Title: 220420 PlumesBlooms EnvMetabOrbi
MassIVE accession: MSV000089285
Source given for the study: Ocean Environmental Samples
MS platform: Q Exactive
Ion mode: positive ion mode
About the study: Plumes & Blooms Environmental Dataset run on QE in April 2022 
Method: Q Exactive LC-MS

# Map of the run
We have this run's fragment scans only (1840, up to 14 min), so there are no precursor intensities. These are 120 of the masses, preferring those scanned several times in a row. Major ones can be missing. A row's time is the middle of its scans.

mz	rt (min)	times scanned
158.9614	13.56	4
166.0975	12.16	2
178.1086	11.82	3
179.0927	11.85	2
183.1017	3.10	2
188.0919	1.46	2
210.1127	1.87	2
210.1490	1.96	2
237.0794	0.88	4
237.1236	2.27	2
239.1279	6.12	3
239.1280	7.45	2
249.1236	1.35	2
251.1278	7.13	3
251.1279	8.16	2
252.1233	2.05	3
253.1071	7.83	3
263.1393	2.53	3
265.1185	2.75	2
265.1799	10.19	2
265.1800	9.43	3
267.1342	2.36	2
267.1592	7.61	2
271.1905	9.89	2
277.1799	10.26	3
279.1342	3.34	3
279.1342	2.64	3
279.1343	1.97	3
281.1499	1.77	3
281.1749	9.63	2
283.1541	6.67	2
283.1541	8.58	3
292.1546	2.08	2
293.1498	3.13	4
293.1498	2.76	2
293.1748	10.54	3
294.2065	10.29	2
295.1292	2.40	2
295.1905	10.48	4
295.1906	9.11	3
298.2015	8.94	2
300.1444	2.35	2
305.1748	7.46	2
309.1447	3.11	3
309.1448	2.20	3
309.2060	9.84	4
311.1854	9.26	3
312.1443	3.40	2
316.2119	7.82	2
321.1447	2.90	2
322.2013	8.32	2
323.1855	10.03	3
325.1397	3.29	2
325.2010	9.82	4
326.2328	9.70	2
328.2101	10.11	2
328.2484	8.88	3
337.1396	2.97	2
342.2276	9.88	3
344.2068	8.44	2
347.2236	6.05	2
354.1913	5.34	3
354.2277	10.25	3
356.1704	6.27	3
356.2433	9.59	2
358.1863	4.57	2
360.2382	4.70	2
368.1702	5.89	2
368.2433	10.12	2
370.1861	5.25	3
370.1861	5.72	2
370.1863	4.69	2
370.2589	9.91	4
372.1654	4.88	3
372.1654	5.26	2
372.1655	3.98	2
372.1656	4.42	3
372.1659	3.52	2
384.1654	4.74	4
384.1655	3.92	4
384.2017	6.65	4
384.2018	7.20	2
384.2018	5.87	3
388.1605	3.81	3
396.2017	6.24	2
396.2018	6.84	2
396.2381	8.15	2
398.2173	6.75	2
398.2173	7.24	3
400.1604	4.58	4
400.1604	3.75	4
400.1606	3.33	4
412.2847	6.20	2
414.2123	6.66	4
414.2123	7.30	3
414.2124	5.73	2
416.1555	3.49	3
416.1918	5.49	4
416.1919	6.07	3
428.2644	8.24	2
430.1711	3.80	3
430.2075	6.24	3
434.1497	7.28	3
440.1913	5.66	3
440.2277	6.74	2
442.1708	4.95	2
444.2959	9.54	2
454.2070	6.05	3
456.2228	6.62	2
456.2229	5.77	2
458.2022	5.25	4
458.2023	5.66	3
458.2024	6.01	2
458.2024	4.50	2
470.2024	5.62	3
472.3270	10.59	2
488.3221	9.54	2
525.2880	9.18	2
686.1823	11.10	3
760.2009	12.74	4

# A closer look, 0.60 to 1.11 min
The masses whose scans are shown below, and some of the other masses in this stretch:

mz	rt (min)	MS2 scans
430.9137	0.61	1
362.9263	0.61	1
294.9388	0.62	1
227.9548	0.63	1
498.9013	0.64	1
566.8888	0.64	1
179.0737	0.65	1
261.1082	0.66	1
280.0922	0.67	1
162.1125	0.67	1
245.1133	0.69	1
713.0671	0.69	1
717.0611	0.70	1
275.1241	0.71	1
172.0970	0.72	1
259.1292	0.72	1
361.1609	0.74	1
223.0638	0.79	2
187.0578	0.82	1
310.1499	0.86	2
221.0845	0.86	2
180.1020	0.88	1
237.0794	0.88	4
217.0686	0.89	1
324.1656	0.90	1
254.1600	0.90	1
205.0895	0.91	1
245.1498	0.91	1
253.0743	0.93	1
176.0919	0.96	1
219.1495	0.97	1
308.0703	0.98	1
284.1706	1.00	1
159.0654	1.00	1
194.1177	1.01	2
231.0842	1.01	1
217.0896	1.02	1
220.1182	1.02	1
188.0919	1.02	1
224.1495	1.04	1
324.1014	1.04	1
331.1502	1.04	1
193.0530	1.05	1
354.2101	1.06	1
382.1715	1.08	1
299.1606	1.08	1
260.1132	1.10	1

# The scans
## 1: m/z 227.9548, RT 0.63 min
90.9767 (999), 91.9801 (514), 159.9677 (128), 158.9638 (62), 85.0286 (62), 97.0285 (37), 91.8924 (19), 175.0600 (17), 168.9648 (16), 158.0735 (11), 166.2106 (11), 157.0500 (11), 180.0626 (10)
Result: Reads as inorganic or metal-containing ion.

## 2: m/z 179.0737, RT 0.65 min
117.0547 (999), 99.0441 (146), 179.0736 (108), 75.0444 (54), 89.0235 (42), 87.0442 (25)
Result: Level 3: C7H14O3S | [M+H]+ | C(O)(CC[S+](C)C)CC(=O)[O-] or isomer. Compound class: Organic acids and derivatives / Hydroxy acids and derivatives.
Peak assignments:
- 179.0736 precursor
- 117.0547 C5H9O3+ (C2H6S lost)
- 99.0441 C5H7O2+
- 89.0235 C3H5O3+ (C4H10S lost)
- 87.0442 C4H7O2+ (C3H8OS lost)
- 75.0444 C3H7O2+

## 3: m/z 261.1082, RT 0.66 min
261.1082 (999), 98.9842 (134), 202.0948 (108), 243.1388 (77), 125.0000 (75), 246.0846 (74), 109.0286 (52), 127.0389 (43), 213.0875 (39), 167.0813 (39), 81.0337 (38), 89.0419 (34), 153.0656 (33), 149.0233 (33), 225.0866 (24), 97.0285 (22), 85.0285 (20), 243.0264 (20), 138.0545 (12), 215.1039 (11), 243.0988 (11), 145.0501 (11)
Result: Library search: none. Formula: undetermined. Precursor loses 2 H2O to 225.0866. Fragments with one fitting formula: 167.0813 C8H11N2O2+, 153.0656 C7H9N2O2+, 145.0501 C6H9O4+, 127.0389 C6H7O3+, 109.0286 C6H5O2+, 97.0285 C5H5O2+, 85.0285 C4H5O2+, 81.0337 C5H5O+.

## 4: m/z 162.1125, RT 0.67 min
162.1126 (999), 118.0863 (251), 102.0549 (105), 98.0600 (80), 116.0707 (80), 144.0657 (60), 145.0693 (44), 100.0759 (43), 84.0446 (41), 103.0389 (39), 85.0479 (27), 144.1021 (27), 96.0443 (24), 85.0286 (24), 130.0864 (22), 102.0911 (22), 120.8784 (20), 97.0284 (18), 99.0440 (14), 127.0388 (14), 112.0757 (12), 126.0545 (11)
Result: Composition C7H16NO3+; not identified further.
Peak assignments:
- 162.1126 precursor
- 144.1021 C7H14NO2+ (H2O lost)
- 130.0864 C6H12NO2+ (CH4O lost)
- 118.0863 C5H12NO2+ (C2H4O lost)
- 116.0707 C5H10NO2+ (C2H6O lost)
- 112.0757 C6H10NO+
- 103.0389 C4H7O3+ (C3H9N lost)
- 102.0911 C5H12NO+ (C2H4O2 lost)
- 102.0549 C4H8NO2+ (C3H8O lost)
- 100.0759 C5H10NO+ (C2H6O2 lost)
- 99.0440 C5H7O2+
- 98.0600 C5H8NO+
- 96.0443 C5H6NO+
- 85.0286 C4H5O2+
- 84.0446 C4H6NO+

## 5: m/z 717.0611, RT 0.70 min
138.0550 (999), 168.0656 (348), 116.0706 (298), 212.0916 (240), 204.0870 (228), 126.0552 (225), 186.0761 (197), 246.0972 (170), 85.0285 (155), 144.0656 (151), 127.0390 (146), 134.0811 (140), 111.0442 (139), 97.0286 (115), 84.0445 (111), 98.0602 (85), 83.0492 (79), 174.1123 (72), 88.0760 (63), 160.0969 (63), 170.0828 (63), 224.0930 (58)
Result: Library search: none. Formula: undetermined. Fragments with one fitting formula: 174.1123 C8H16NO3+, 168.0656 C8H10NO3+, 160.0969 C7H14NO3+, 144.0656 C6H10NO3+, 138.0550 C7H8NO2+, 134.0811 C5H12NO3+, 127.0390 C6H7O3+, 126.0552 C6H8NO2+, 116.0706 C5H10NO2+, 111.0442 C6H7O2+, 98.0602 C5H8NO+, 97.0286 C5H5O2+, 88.0760 C4H10NO+, 85.0285 C4H5O2+, 84.0445 C4H6NO+, 83.0492 C5H7O+.

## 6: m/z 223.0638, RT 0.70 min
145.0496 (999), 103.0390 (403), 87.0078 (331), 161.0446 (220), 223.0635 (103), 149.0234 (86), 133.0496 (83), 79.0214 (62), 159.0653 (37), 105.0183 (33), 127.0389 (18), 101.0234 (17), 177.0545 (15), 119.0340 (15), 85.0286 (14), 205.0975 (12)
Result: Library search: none. Formula: undetermined. Fragments with one fitting formula: 161.0446 C6H9O5+, 145.0496 C6H9O4+, 133.0496 C5H9O4+, 103.0390 C4H7O3+, 87.0078 C3H3O3+.

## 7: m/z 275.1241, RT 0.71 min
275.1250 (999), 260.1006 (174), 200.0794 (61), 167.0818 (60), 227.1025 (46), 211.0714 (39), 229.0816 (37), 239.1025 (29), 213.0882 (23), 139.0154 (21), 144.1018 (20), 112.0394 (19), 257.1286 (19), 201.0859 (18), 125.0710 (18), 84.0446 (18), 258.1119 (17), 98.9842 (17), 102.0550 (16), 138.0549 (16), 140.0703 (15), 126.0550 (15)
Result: C11H19N2O6+; most likely C11H18N2O6 as [M+H]+. No structure assigned.
Peak assignments:
- 275.1250 precursor
- 260.1006 C10H16N2O6+•
- 239.1025 C11H15N2O4+ (2 H2O lost)
- 229.0816 C9H13N2O5+ (C2H6O lost)
- 227.1025 C10H15N2O4+ (CH4O2 lost)
- 211.0714 C9H11N2O4+
- 200.0794 C8H12N2O4+•
- 167.0818 C8H11N2O2+
- 144.1018 C7H14NO2+
- 140.0703 C7H10NO2+
- 138.0549 C7H8NO2+
- 126.0550 C6H8NO2+
- 125.0710 C6H9N2O+
- 112.0394 C5H6NO2+
- 102.0550 C4H8NO2+
- 84.0446 C4H6NO+

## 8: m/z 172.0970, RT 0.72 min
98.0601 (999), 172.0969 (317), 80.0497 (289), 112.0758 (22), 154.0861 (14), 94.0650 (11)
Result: Composition C8H14NO3+; not identified further. Class: Carboxylic acids and derivatives.
Peak assignments:
- 172.0969 precursor
- 98.0601 C5H8NO+ (C3H6O2 lost)
- 80.0497 C5H6N+ (C3H8O3 lost)

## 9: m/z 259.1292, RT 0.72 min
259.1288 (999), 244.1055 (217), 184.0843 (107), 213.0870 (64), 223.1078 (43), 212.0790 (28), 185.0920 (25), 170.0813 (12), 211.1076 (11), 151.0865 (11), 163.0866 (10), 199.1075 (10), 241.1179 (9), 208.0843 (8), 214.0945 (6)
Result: C11H19N2O5+; most likely C11H18N2O5 as [M+H]+. No structure assigned.
Peak assignments:
- 259.1288 precursor
- 244.1055 C10H16N2O5+•
- 241.1179 C11H17N2O4+ (H2O lost)
- 223.1078 C11H15N2O3+ (2 H2O lost)
- 213.0870 C9H13N2O4+ (C2H6O lost)
- 212.0790 C9H12N2O4+•
- 211.1076 C10H15N2O3+ (CH4O2 lost)
- 199.1075 C9H15N2O3+ (C2H4O2 lost)
- 185.0920 C8H13N2O3+ (C3H6O2 lost)
- 184.0843 C8H12N2O3+•
- 170.0813 C8H12NO3+ (C3H7NO2 lost)
- 163.0866 C9H11N2O+
- 151.0865 C8H11N2O+
Structure candidates for C11H18N2O5 [M+H]+, most likely first:
- aplysiapalythine C, CN=C1CC(O)(CO)CC(NCC(=O)O)=C1OC 0.29
- COC1=C(NC=C(O)CO)CC(O)(CO)CC1=N (in silico) 0.06
- not listed 0.65

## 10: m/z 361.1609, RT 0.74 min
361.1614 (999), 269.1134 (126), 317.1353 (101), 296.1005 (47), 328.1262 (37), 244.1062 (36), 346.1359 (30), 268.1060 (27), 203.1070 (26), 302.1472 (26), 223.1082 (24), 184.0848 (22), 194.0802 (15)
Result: C15H25N2O8+; most likely C15H24N2O8 as [M+H]+. No structure assigned. Class: Carboxylic acids and derivatives.
Peak assignments:
- 361.1614 precursor
- 328.1262 C14H20N2O7+•
- 317.1353 C13H21N2O7+ (C2H4O lost)
- 302.1472 C13H22N2O6+•
- 296.1005 C13H16N2O6+•
- 269.1134 C12H17N2O5+ (C3H8O3 lost)
- 268.1060 C12H16N2O5+•
- 244.1062 C10H16N2O5+•
- 223.1082 C11H15N2O3+
- 203.1070 C13H15O2+
- 184.0848 C8H12N2O3+•
Structure candidates for C15H24N2O8 [M+H]+, most likely first:
- COC1=C(NC(C(=O)O)C(C)O)CC(O)(CO)CC1=NC=C(O)CO (in silico) 0.06
- COC1=C(NCC(C)=O)CC(O)(CO)C(O)C1=NC(C(=O)O)C(C)O 0.04
- not listed 0.90

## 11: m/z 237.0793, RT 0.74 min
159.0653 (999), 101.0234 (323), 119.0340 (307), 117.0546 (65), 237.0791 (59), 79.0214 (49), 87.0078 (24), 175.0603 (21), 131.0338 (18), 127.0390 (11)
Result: Formula only (level 4): C9H16O5S, [M+H]+.
Peak assignments:
- 237.0791 precursor
- 159.0653 C7H11O4+ (C2H6OS lost)
- 119.0340 C4H7O4+
- 117.0546 C5H9O3+
- 101.0234 C4H5O3+
- 79.0214 C2H7OS+

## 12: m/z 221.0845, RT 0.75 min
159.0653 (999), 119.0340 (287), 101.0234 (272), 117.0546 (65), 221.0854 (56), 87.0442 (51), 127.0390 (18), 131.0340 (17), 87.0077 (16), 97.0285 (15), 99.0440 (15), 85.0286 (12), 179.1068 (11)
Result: C9H17O4S+; most likely C9H17O4S as [M]+. No structure assigned.
Peak assignments:
- 221.0854 precursor
- 159.0653 C7H11O4+ (C2H6S lost)
- 119.0340 C4H7O4+
- 117.0546 C5H9O3+
- 101.0234 C4H5O3+
- 87.0442 C4H7O2+
Structure candidates for C9H17O4S [M]+, most likely first:
- COC(=O)CC(=O)OCCC[S+](C)C (in silico) 0.12
- not listed 0.88

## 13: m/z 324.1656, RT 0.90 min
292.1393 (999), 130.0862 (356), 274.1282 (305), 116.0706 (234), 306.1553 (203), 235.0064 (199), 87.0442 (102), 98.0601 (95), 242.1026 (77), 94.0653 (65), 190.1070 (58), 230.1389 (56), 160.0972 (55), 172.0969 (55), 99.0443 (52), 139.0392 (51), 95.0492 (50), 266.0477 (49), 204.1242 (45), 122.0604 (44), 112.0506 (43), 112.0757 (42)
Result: Composition C13H26NO8+; not identified further. Class: Organooxygen compounds.
Peak assignments:
- 306.1553 C13H24NO7+ (H2O lost)
- 292.1393 C12H22NO7+ (CH4O lost)
- 274.1282 C12H20NO6+
- 242.1026 C11H16NO5+
- 230.1389 C11H20NO4+ (C2H6O4 lost)
- 190.1070 C8H16NO4+
- 172.0969 C8H14NO3+
- 160.0972 C7H14NO3+
- 139.0392 C7H7O3+
- 130.0862 C6H12NO2+
- 122.0604 C7H8NO+
- 116.0706 C5H10NO2+
- 112.0757 C6H10NO+
- 99.0443 C5H7O2+
- 98.0601 C5H8NO+
- 95.0492 C6H7O+
- 94.0653 C6H8N+
- 87.0442 C4H7O2+

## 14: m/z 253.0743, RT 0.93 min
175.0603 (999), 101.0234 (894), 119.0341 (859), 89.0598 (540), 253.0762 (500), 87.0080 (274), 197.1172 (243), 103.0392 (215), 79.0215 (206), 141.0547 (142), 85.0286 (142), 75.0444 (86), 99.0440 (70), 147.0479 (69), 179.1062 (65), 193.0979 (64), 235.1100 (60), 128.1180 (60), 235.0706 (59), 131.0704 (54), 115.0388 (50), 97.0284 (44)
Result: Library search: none. Tentative formulas, best first: C9H17O6S+, score 0.76. Top candidate: [M+H]+ of C9H16O6S. If C9H17O6S+: assigned product ions: 175.0603 C7H11O5+, 147.0479 C6H11O2S+, 141.0547 C7H9O3+, 131.0704 C6H11O3+, 119.0341 C4H7O4+, 115.0388 C5H7O3+, 103.0392 C4H7O3+, 101.0234 C4H5O3+, 99.0440 C5H7O2+, 97.0284 C5H5O2+, 89.0598 C4H9O2+, 87.0080 C3H3O3+, 85.0286 C4H5O2+, 79.0215 C2H7OS+, 75.0444 C3H7O2+.

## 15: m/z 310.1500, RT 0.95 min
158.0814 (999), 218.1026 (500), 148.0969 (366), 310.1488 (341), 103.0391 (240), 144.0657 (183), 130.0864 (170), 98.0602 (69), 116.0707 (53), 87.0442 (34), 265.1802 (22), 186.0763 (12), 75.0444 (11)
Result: Composition C12H24NO8+; not identified further.
Peak assignments:
- 310.1488 precursor
- 218.1026 C9H16NO5+ (C3H8O3 lost)
- 158.0814 C7H12NO3+
- 148.0969 C6H14NO3+
- 144.0657 C6H10NO3+
- 130.0864 C6H12NO2+
- 116.0707 C5H10NO2+
- 103.0391 C4H7O3+
- 98.0602 C5H8NO+

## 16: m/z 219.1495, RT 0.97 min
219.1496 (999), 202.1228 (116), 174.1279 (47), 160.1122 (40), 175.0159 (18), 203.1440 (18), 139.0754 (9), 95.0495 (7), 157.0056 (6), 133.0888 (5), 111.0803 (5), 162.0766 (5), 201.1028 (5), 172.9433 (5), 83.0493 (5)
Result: C13H19N2O+; most likely C13H18N2O as [M+H]+. No structure assigned.
Peak assignments:
- 219.1496 precursor
- 202.1228 C13H16NO+ (NH3 lost)
- 174.1279 C12H16N+ (CH3NO lost)
- 160.1122 C11H14N+ (C2H5NO lost)
- 111.0803 C7H11O+
- 95.0495 C6H7O+
- 83.0493 C5H7O+

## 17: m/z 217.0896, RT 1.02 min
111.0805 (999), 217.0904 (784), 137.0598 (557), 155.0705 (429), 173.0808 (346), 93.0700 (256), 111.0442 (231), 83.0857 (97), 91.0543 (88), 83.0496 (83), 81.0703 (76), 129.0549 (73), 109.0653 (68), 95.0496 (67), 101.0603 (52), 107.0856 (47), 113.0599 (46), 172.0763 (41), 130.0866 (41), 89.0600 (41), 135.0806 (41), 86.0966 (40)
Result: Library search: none. Tentative formulas, best first: C10H17O3S+, score 0.55. If C10H17O3S+: peaks explained: 155.0705 C8H11O3+, 137.0598 C8H9O2+, 135.0806 C9H11O+, 129.0549 C6H9O3+, 113.0599 C6H9O2+, 111.0805 C7H11O+, 111.0442 C6H7O2+, 109.0653 C7H9O+, 107.0856 C8H11+, 101.0603 C5H9O2+, 95.0496 C6H7O+, 93.0700 C7H9+, 91.0543 C7H7+, 89.0600 C4H9O2+, 83.0857 C6H11+, 83.0496 C5H7O+, 81.0703 C6H9+.

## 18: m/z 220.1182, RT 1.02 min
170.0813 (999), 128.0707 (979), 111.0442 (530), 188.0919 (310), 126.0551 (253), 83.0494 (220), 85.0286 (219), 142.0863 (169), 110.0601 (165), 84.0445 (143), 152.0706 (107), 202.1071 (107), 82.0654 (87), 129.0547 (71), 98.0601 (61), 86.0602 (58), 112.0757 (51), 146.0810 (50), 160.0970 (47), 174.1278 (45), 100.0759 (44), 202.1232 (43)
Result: C9H18NO5+; most likely C9H17NO5 as [M+H]+. No structure assigned. Class: Organooxygen compounds.
Peak assignments:
- 202.1071 C9H16NO4+ (H2O lost)
- 188.0919 C8H14NO4+ (CH4O lost)
- 170.0813 C8H12NO3+
- 160.0970 C7H14NO3+ (C2H4O2 lost)
- 152.0706 C8H10NO2+
- 146.0810 C6H12NO3+ (C3H6O2 lost)
- 142.0863 C7H12NO2+ (C2H6O3 lost)
- 129.0547 C6H9O3+ (C3H9NO2 lost)
- 128.0707 C6H10NO2+ (C3H8O3 lost)
- 126.0551 C6H8NO2+
- 112.0757 C6H10NO+
- 111.0442 C6H7O2+
- 110.0601 C6H8NO+
- 100.0759 C5H10NO+
- 98.0601 C5H8NO+
- 86.0602 C4H8NO+
- 85.0286 C4H5O2+
- 84.0445 C4H6NO+
- 83.0494 C5H7O+
- 82.0654 C5H8N+

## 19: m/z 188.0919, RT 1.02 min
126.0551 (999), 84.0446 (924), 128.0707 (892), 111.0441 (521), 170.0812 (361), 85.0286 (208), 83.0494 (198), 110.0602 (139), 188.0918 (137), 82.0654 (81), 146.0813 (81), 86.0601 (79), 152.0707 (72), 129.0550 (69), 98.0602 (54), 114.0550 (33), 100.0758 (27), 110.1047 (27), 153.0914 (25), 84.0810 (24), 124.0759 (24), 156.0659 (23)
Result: Composition C8H14NO4+; not identified further. Class: Organooxygen compounds. May be an in-source fragment.
Peak assignments:
- 188.0918 precursor
- 170.0812 C8H12NO3+ (H2O lost)
- 152.0707 C8H10NO2+ (2 H2O lost)
- 146.0813 C6H12NO3+ (C2H2O lost)
- 129.0550 C6H9O3+ (C2H5NO lost)
- 128.0707 C6H10NO2+ (C2H4O2 lost)
- 126.0551 C6H8NO2+ (C2H6O2 lost)
- 111.0441 C6H7O2+ (C2H7NO2 lost)
- 110.0602 C6H8NO+ (C2H6O3 lost)
- 98.0602 C5H8NO+ (C3H6O3 lost)
- 86.0601 C4H8NO+
- 85.0286 C4H5O2+
- 84.0446 C4H6NO+
- 83.0494 C5H7O+
- 82.0654 C5H8N+

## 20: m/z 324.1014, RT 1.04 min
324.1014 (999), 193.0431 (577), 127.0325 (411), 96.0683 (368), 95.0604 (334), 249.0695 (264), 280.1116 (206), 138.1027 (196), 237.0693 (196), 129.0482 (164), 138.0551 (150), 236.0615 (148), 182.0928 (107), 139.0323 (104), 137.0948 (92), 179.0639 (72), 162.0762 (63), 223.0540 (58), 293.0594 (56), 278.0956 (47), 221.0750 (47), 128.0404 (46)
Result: Composition C14H18N3O4S+; not identified further.
Peak assignments:
- 324.1014 precursor
- 293.0594 C13H13N2O4S+ (CH5N lost)
- 280.1116 C13H18N3O2S+ (CO2 lost)
- 278.0956 C13H16N3O2S+ (CH2O2 lost)
- 249.0695 C12H13N2O2S+ (C2H5NO2 lost)
- 237.0693 C11H13N2O2S+ (C3H5NO2 lost)
- 236.0615 C11H12N2O2S+•
- 223.0540 C10H11N2O2S+
- 221.0750 C11H13N2OS+
- 193.0431 C9H9N2OS+
- 182.0928 C8H12N3O2+
- 179.0639 C9H11N2S+
- 162.0762 C6H12NO4+
- 139.0323 C6H7N2S+
- 138.1027 C7H12N3+
- 138.0551 C7H8NO2+
- 137.0948 C7H11N3+•
- 129.0482 C5H9N2S+
- 127.0325 C5H7N2S+
- 95.0604 C5H7N2+

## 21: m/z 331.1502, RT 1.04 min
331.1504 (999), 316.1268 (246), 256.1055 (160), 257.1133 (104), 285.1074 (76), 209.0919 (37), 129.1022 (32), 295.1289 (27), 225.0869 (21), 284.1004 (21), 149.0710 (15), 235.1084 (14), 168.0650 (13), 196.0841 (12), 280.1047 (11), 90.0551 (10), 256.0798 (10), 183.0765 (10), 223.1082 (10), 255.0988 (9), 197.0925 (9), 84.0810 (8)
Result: C14H23N2O7+; most likely C14H22N2O7 as [M+H]+. No structure assigned. Class: Carboxylic acids and derivatives.
Peak assignments:
- 331.1504 precursor
- 316.1268 C13H20N2O7+•
- 295.1289 C14H19N2O5+ (2 H2O lost)
- 285.1074 C12H17N2O6+ (C2H6O lost)
- 257.1133 C11H17N2O5+ (C3H6O2 lost)
- 256.1055 C11H16N2O5+•
- 235.1084 C12H15N2O3+
- 225.0869 C10H13N2O4+
- 209.0919 C10H13N2O3+
- 183.0765 C8H11N2O3+
- 168.0650 C8H10NO3+
- 149.0710 C8H9N2O+
- 129.1022 C6H13N2O+
- 90.0551 C3H8NO2+

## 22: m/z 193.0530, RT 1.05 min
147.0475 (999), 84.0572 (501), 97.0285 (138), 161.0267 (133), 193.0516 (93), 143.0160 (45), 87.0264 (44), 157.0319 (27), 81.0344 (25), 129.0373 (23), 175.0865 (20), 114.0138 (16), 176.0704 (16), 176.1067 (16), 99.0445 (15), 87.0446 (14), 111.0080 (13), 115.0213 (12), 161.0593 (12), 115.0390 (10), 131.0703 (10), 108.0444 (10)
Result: C7H13O4S+; most likely C7H12O4S as [M+H]+. No structure assigned.
Peak assignments:
- 193.0516 precursor
- 161.0267 C6H9O3S+ (CH4O lost)
- 147.0475 C6H11O2S+ (CH2O2 lost)
- 143.0160 C6H7O2S+
- 97.0285 C5H5O2+
- 87.0264 C4H7S+

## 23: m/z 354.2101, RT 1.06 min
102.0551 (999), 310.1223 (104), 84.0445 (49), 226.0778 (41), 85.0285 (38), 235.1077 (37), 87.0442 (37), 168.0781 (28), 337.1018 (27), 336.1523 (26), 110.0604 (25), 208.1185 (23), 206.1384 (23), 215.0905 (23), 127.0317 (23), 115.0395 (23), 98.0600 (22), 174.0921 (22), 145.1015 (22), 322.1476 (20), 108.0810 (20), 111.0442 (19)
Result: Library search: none. Tentative formulas, best first: C19H32NO3S+, score 0.48. Fragments with one fitting formula: 102.0551 C4H8NO2+.

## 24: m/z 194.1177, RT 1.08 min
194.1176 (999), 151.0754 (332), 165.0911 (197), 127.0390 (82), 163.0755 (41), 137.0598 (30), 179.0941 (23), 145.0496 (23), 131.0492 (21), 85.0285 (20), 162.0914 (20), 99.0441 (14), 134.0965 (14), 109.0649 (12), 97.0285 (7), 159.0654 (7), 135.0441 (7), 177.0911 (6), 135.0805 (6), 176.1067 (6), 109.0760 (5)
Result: Composition C11H16NO2+; not identified further. Class: Tetrahydroisoquinolines.
Peak assignments:
- 194.1176 precursor
- 165.0911 C10H13O2+ (CH3N lost)
- 163.0755 C10H11O2+ (CH5N lost)
- 162.0914 C10H12NO+ (CH4O lost)
- 151.0754 C9H11O2+ (C2H5N lost)
- 137.0598 C8H9O2+ (C3H7N lost)
- 134.0965 C9H12N+ (C2H4O2 lost)
- 131.0492 C9H7O+
- 99.0441 C5H7O2+ (C6H9N lost)
- 85.0285 C4H5O2+

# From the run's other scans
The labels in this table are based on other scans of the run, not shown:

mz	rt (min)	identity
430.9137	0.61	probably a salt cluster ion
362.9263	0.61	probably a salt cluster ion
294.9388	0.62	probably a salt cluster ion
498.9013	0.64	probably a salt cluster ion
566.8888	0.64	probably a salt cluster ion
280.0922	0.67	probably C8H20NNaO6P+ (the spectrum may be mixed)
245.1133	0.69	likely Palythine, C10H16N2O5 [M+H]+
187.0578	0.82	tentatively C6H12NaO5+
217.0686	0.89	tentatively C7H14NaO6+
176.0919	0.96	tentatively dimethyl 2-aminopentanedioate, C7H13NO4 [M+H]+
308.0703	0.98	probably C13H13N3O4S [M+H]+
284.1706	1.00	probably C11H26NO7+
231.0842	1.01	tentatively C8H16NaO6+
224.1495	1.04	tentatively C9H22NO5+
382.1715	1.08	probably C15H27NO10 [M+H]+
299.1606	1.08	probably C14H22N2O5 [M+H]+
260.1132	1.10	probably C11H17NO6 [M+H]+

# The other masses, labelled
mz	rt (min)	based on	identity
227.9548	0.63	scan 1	probably an inorganic or metal-containing ion
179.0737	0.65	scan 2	tentatively C[S+](C)CCC(O)CC(=O)[O-] or an isomer, C7H14O3S [M+H]+
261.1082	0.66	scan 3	unknown
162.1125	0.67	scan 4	C7H16NO3+
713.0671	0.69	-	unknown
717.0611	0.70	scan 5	unknown
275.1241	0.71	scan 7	probably C11H18N2O6 [M+H]+
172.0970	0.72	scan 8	C8H14NO3+
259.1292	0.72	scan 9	probably C11H18N2O5 [M+H]+
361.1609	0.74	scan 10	probably C15H24N2O8 [M+H]+
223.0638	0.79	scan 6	unknown
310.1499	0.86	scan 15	C12H24NO8+
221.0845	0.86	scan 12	probably C9H17O4S [M]+
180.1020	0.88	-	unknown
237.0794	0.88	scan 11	probably C9H16O5S [M+H]+
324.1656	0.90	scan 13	C13H26NO8+
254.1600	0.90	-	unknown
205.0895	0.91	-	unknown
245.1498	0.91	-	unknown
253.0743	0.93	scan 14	unknown
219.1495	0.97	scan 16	probably C13H18N2O [M+H]+
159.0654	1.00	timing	probably [M+H-NH3]+ of the molecule that gives 176.0919 (tentatively dimethyl 2-aminopentanedioate)
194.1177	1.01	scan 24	C11H16NO2+
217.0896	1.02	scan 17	unknown
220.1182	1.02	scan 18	probably C9H17NO5 [M+H]+
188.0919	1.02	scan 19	C8H14NO4+
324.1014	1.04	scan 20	C14H18N3O4S+
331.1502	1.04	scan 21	probably C14H22N2O7 [M+H]+
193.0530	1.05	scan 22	probably C7H12O4S [M+H]+
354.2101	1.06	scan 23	unknown

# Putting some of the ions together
- At 0.96 min, 2 masses probably come from one molecule, tentatively dimethyl 2-aminopentanedioate (C7H13NO4): 176.0919 [M+H]+ and 159.0654 [M+H-NH3]+.